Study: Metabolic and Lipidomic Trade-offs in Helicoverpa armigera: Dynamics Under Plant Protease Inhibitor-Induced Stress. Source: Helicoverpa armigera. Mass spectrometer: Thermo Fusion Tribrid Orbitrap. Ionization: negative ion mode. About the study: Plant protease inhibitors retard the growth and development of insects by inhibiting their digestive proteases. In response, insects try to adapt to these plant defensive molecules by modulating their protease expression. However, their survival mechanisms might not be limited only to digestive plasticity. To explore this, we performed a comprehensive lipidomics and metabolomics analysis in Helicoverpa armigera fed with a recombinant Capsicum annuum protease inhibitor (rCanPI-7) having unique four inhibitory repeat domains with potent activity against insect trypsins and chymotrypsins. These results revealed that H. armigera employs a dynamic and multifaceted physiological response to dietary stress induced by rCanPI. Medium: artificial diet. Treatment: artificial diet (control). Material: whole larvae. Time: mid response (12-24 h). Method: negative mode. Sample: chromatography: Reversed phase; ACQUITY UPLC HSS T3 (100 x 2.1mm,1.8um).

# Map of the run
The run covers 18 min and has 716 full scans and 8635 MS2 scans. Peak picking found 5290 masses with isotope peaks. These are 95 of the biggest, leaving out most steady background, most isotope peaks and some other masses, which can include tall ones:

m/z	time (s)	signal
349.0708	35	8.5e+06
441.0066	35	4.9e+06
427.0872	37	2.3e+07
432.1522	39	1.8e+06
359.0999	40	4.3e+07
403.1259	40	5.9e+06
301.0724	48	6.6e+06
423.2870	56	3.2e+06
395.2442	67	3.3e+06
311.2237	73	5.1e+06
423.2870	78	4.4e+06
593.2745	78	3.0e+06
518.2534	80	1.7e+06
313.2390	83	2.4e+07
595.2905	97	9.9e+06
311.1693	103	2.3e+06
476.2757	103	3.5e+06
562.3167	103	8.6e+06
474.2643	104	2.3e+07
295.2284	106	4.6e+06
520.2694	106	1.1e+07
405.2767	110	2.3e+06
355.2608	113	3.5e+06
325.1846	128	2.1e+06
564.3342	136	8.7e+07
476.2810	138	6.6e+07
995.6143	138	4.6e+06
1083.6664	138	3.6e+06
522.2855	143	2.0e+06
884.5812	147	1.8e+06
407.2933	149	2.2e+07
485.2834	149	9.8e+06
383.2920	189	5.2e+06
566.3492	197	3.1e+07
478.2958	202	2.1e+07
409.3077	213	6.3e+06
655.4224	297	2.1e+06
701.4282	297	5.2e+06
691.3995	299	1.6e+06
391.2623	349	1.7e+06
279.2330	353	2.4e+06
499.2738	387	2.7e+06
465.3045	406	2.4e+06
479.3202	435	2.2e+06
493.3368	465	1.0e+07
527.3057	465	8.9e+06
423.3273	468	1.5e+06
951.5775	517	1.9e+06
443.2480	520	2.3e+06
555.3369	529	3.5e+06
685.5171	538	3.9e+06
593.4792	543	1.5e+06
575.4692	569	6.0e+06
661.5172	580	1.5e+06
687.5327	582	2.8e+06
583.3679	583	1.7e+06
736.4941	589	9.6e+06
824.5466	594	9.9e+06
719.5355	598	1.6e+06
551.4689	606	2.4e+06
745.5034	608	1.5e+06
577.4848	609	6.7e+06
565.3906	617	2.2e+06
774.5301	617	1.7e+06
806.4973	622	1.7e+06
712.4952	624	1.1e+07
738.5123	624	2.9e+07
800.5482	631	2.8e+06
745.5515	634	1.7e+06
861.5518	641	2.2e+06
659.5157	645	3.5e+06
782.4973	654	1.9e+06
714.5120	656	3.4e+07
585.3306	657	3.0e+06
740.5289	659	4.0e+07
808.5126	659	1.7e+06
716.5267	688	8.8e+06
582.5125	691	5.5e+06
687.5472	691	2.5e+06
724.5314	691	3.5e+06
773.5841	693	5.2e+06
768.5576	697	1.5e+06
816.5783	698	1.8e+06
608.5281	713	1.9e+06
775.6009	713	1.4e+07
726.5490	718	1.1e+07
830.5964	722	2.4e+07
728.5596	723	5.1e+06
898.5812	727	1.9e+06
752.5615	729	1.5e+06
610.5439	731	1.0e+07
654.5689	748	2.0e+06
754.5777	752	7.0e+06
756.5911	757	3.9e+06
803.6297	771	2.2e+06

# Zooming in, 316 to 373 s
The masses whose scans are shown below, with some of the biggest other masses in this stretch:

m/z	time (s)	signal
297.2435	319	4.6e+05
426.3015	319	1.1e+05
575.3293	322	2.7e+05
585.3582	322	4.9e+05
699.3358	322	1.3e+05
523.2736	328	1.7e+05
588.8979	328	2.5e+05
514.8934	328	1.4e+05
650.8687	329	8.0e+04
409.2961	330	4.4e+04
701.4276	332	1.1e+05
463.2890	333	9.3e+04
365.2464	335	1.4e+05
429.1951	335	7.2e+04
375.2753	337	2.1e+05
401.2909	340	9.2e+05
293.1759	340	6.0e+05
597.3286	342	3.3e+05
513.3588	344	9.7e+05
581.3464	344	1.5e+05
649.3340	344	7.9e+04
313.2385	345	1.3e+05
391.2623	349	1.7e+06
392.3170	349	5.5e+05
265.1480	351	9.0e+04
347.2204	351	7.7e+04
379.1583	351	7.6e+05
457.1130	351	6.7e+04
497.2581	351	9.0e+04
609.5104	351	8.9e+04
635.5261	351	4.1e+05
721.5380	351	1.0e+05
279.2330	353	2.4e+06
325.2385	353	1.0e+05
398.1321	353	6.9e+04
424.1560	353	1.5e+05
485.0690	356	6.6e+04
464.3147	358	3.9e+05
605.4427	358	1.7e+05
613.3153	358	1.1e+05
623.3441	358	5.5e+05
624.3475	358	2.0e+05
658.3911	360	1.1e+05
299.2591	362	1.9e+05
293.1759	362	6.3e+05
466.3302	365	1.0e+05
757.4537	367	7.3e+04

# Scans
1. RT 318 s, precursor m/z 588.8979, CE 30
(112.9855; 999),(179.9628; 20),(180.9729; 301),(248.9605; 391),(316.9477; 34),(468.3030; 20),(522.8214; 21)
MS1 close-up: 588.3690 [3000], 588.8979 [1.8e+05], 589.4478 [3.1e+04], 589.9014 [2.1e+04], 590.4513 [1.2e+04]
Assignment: Reads as inorganic or metal-containing ion. (p = 0.80)

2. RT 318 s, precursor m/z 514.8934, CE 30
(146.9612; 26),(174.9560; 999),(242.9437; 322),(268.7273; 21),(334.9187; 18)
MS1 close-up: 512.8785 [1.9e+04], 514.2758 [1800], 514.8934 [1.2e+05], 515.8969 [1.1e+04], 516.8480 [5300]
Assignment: Reads as inorganic or metal-containing ion. This scan alone may not settle the call. (p = 0.78)

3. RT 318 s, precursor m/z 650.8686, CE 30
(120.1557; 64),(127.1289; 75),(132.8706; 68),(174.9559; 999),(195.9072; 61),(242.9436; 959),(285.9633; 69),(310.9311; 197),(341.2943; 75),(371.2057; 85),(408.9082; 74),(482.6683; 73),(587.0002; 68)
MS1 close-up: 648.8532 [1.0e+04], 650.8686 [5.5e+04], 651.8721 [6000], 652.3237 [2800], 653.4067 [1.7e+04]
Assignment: Reads as inorganic or metal-containing ion. This scan alone may not settle the call. (p = 0.78)

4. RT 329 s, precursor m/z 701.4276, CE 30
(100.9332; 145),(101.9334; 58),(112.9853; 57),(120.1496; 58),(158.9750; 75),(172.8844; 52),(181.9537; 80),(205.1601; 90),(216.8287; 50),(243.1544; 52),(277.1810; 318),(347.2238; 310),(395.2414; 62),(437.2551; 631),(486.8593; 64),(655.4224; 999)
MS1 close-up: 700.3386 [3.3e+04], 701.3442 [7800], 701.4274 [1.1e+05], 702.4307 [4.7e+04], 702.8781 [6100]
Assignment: Composition C40H61O10-; not identified further. (p = 0.98).
Peak assignments: m/z 205.1601 C14H21O-; m/z 277.1810 C17H25O3-; m/z 347.2238 C21H31O4-; m/z 437.2551 C24H37O7-; m/z 655.4224 C39H59O8- (CH2O2 lost)

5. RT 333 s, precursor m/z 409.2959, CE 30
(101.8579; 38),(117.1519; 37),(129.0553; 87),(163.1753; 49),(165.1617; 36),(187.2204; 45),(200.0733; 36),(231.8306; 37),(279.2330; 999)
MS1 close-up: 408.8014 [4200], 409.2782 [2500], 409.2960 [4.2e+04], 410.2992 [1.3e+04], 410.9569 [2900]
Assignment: Ion formula probably C24H41O5-. (p = 0.87).
Peak assignments: m/z 129.0553 C6H9O3-; m/z 279.2330 C18H31O2-

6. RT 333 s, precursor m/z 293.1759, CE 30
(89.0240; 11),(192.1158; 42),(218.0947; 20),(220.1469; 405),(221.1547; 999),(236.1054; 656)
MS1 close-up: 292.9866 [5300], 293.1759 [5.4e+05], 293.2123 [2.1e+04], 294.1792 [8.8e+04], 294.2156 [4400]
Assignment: Formula only (level 4): ion C17H25O4-; adduct uncertain.
Peak assignments: m/z 220.1469 C14H20O2-•; m/z 221.1547 C14H21O2- (C3H4O2 lost); m/z 236.1054 C13H16O4-•

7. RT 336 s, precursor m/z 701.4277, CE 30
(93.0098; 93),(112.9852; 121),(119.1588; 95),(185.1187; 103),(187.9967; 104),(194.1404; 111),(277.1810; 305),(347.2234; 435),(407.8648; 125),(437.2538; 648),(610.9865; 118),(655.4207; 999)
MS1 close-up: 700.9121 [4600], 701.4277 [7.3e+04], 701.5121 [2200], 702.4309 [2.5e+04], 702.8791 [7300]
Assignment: Composition C40H61O10-; not identified further. (p = 0.98).
Peak assignments: m/z 185.1187 C10H17O3-; m/z 187.9967 C6H4O7-•; m/z 277.1810 C17H25O3-; m/z 347.2234 C21H31O4-; m/z 437.2538 C24H37O7-; m/z 655.4207 C39H59O8- (CH2O2 lost)

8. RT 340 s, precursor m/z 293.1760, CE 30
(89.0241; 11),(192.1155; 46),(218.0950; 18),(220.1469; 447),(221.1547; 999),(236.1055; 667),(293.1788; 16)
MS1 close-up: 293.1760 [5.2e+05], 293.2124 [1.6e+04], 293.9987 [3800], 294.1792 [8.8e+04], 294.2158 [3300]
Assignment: The ion is best explained as C17H25O4-.
Peak assignments: m/z 220.1469 C14H20O2-•; m/z 221.1547 C14H21O2- (C3H4O2 lost); m/z 236.1055 C13H16O4-•; m/z 293.1788 C17H25O4- precursor

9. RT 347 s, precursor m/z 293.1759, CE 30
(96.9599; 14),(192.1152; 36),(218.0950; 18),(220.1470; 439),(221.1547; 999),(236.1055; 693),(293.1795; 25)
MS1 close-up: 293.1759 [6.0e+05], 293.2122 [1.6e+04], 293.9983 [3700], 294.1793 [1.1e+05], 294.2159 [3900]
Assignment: The ion is best explained as C17H25O4-.
Peak assignments: m/z 220.1470 C14H20O2-•; m/z 221.1547 C14H21O2- (C3H4O2 lost); m/z 236.1055 C13H16O4-•

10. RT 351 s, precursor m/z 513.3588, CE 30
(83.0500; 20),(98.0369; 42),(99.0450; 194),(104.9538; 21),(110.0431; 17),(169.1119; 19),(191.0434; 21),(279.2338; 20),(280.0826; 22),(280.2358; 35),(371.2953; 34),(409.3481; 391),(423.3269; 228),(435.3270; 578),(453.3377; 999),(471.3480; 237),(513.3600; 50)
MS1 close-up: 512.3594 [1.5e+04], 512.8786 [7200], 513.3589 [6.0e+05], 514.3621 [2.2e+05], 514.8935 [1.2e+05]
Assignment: Ion formula probably C32H49O5-. (p = 0.83).
Peak assignments: m/z 99.0450 C5H7O2-; m/z 409.3481 C29H45O-; m/z 423.3269 C29H43O2- (C3H6O3 lost); m/z 435.3270 C30H43O2- (C2H6O3 lost); m/z 453.3377 C30H45O3- (C2H4O2 lost); m/z 471.3480 C30H47O4- (C2H2O lost); m/z 513.3600 C32H49O5- precursor

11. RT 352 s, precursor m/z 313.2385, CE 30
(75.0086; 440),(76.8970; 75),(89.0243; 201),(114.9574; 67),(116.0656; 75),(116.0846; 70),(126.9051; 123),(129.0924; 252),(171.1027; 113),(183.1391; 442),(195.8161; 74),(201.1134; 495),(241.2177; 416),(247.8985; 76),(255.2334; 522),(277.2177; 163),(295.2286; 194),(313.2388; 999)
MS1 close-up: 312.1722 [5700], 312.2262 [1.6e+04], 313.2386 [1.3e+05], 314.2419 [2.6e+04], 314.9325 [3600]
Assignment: Composition C18H33O4-; not identified further. (p = 1.00).
Peak assignments: m/z 75.0086 C2H3O3-; m/z 89.0243 C3H5O3-; m/z 129.0924 C7H13O2-; m/z 171.1027 C9H15O3-; m/z 183.1391 C11H19O2-; m/z 201.1134 C10H17O4-; m/z 241.2177 C15H29O2- (C3H4O2 lost); m/z 255.2334 C16H31O2- (C2H2O2 lost); m/z 277.2177 C18H29O2- (2 H2O lost); m/z 295.2286 C18H31O3- (H2O lost); m/z 313.2388 C18H33O4- precursor

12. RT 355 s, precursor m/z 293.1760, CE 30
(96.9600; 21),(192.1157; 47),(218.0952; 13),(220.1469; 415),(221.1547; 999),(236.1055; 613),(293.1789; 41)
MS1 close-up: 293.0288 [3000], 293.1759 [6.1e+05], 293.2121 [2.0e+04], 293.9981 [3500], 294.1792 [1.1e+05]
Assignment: Level 4: C17H25O4-.
Peak assignments: m/z 220.1469 C14H20O2-•; m/z 221.1547 C14H21O2- (C3H4O2 lost); m/z 236.1055 C13H16O4-•; m/z 293.1789 C17H25O4- precursor

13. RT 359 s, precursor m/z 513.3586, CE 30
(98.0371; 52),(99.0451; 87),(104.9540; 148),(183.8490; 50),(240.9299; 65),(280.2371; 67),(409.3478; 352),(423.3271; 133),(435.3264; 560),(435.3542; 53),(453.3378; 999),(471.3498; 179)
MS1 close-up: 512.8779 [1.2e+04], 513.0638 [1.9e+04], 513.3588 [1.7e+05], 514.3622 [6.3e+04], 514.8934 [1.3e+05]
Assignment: Ion formula probably C32H49O5-. (p = 0.83).
Peak assignments: m/z 99.0451 C5H7O2-; m/z 409.3478 C29H45O-; m/z 423.3271 C29H43O2- (C3H6O3 lost); m/z 435.3264 C30H43O2- (C2H6O3 lost); m/z 453.3378 C30H45O3- (C2H4O2 lost); m/z 471.3498 C30H47O4- (C2H2O lost)

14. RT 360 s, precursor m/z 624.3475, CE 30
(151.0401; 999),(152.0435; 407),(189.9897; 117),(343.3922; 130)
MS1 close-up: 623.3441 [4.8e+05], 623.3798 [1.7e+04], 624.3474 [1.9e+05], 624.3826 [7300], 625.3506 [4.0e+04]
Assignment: Ion formula probably C33H51O11-. The selected precursor is its M+1 isotope peak. (p = 0.76)

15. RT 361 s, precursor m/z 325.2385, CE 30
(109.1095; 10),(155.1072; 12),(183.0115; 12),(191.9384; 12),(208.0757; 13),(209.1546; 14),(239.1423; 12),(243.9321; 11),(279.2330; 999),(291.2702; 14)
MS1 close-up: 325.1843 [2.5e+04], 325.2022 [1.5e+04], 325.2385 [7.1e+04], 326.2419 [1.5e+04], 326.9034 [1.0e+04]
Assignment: Composition C19H33O4-; not identified further. (p = 1.00).
Peak assignments: m/z 279.2330 C18H31O2- (CH2O2 lost)

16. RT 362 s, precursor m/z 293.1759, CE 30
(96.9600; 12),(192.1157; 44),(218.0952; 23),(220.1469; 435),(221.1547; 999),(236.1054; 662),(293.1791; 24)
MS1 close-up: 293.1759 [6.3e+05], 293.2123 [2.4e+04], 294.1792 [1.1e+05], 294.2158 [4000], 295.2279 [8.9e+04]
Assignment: Level 4: C17H25O4-.
Peak assignments: m/z 220.1469 C14H20O2-•; m/z 221.1547 C14H21O2- (C3H4O2 lost); m/z 236.1054 C13H16O4-•; m/z 293.1791 C17H25O4- precursor

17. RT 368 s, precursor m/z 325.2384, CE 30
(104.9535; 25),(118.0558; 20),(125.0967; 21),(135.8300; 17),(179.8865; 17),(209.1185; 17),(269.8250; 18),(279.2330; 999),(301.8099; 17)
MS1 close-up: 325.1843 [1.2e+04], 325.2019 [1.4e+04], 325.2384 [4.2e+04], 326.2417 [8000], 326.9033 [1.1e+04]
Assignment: Composition C19H33O4-; not identified further. (p = 0.99).
Peak assignments: m/z 279.2330 C18H31O2- (CH2O2 lost)

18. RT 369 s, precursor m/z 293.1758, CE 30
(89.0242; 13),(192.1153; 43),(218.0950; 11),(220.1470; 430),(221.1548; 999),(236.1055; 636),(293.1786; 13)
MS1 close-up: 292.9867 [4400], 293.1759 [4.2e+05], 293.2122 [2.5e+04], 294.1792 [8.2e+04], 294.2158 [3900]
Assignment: Ion C17H25O4-; neutral C17H26O4, RDBE 5; structure open.
Peak assignments: m/z 220.1470 C14H20O2-•; m/z 221.1548 C14H21O2- (C3H4O2 lost); m/z 236.1055 C13H16O4-•; m/z 293.1786 C17H25O4- precursor

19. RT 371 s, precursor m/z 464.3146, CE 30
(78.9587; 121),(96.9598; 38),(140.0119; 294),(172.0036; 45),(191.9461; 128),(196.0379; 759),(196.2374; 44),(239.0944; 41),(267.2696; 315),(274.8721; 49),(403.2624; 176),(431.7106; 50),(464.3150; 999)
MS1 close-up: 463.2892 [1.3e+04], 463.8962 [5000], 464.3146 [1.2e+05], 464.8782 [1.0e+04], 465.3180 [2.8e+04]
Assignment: Composition C23H47NO6P-; not identified further. (p = 1.00). Class: Glycerophospholipids.
Peak assignments: m/z 78.9587 O3P-; m/z 140.0119 C2H7NO4P-; m/z 196.0379 C5H11NO5P-; m/z 267.2696 C18H35O-; m/z 403.2624 C21H40O5P- (C2H7NO lost); m/z 464.3150 C23H47NO6P- precursor

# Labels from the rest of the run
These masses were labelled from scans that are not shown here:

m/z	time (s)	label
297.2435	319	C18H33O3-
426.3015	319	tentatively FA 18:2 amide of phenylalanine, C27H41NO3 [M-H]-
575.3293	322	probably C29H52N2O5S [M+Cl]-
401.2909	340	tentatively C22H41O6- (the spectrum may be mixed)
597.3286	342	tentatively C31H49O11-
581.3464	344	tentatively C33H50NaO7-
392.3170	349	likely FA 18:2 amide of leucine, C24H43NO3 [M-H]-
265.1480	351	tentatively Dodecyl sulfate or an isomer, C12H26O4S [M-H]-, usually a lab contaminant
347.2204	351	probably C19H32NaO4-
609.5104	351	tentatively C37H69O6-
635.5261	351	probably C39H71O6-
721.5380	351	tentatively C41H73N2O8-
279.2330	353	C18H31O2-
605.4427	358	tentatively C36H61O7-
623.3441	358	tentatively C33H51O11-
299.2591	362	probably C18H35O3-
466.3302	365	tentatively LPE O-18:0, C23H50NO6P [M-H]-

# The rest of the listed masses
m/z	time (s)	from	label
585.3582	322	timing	probably [M+HCOO]- of the molecule that gives 575.3293 (C29H52N2O5S)
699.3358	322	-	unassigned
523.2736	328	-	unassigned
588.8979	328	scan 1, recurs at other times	probably an inorganic or metal-containing ion (perhaps background, or a peak's tail)
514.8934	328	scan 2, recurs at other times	probably an inorganic or metal-containing ion (perhaps background, or a peak's tail)
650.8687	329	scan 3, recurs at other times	probably an inorganic or metal-containing ion (perhaps background, or a peak's tail)
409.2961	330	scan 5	tentatively C24H41O5-
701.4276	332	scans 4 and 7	C40H61O10-
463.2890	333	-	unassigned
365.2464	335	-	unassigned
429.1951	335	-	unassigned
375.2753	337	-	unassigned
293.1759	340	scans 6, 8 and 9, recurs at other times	C17H25O4- (perhaps background, or a peak's tail)
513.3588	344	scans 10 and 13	tentatively C32H49O5-
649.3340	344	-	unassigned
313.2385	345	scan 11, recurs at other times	C18H33O4- (perhaps background, or a peak's tail)
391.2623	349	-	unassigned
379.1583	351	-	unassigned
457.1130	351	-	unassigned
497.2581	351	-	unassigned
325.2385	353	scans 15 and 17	C19H33O4-
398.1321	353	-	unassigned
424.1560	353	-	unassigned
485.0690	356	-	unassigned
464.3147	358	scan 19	C23H47NO6P-
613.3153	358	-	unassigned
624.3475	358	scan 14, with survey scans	probably an isotope peak of 623.3441
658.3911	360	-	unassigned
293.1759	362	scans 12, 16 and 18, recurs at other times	C17H25O4- (perhaps background, or a peak's tail)
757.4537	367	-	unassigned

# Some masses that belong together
- At 322 s, 2 masses probably come from one molecule, C29H52N2O5S: 575.3293 [M+Cl]- and 585.3582 [M+HCOO]-.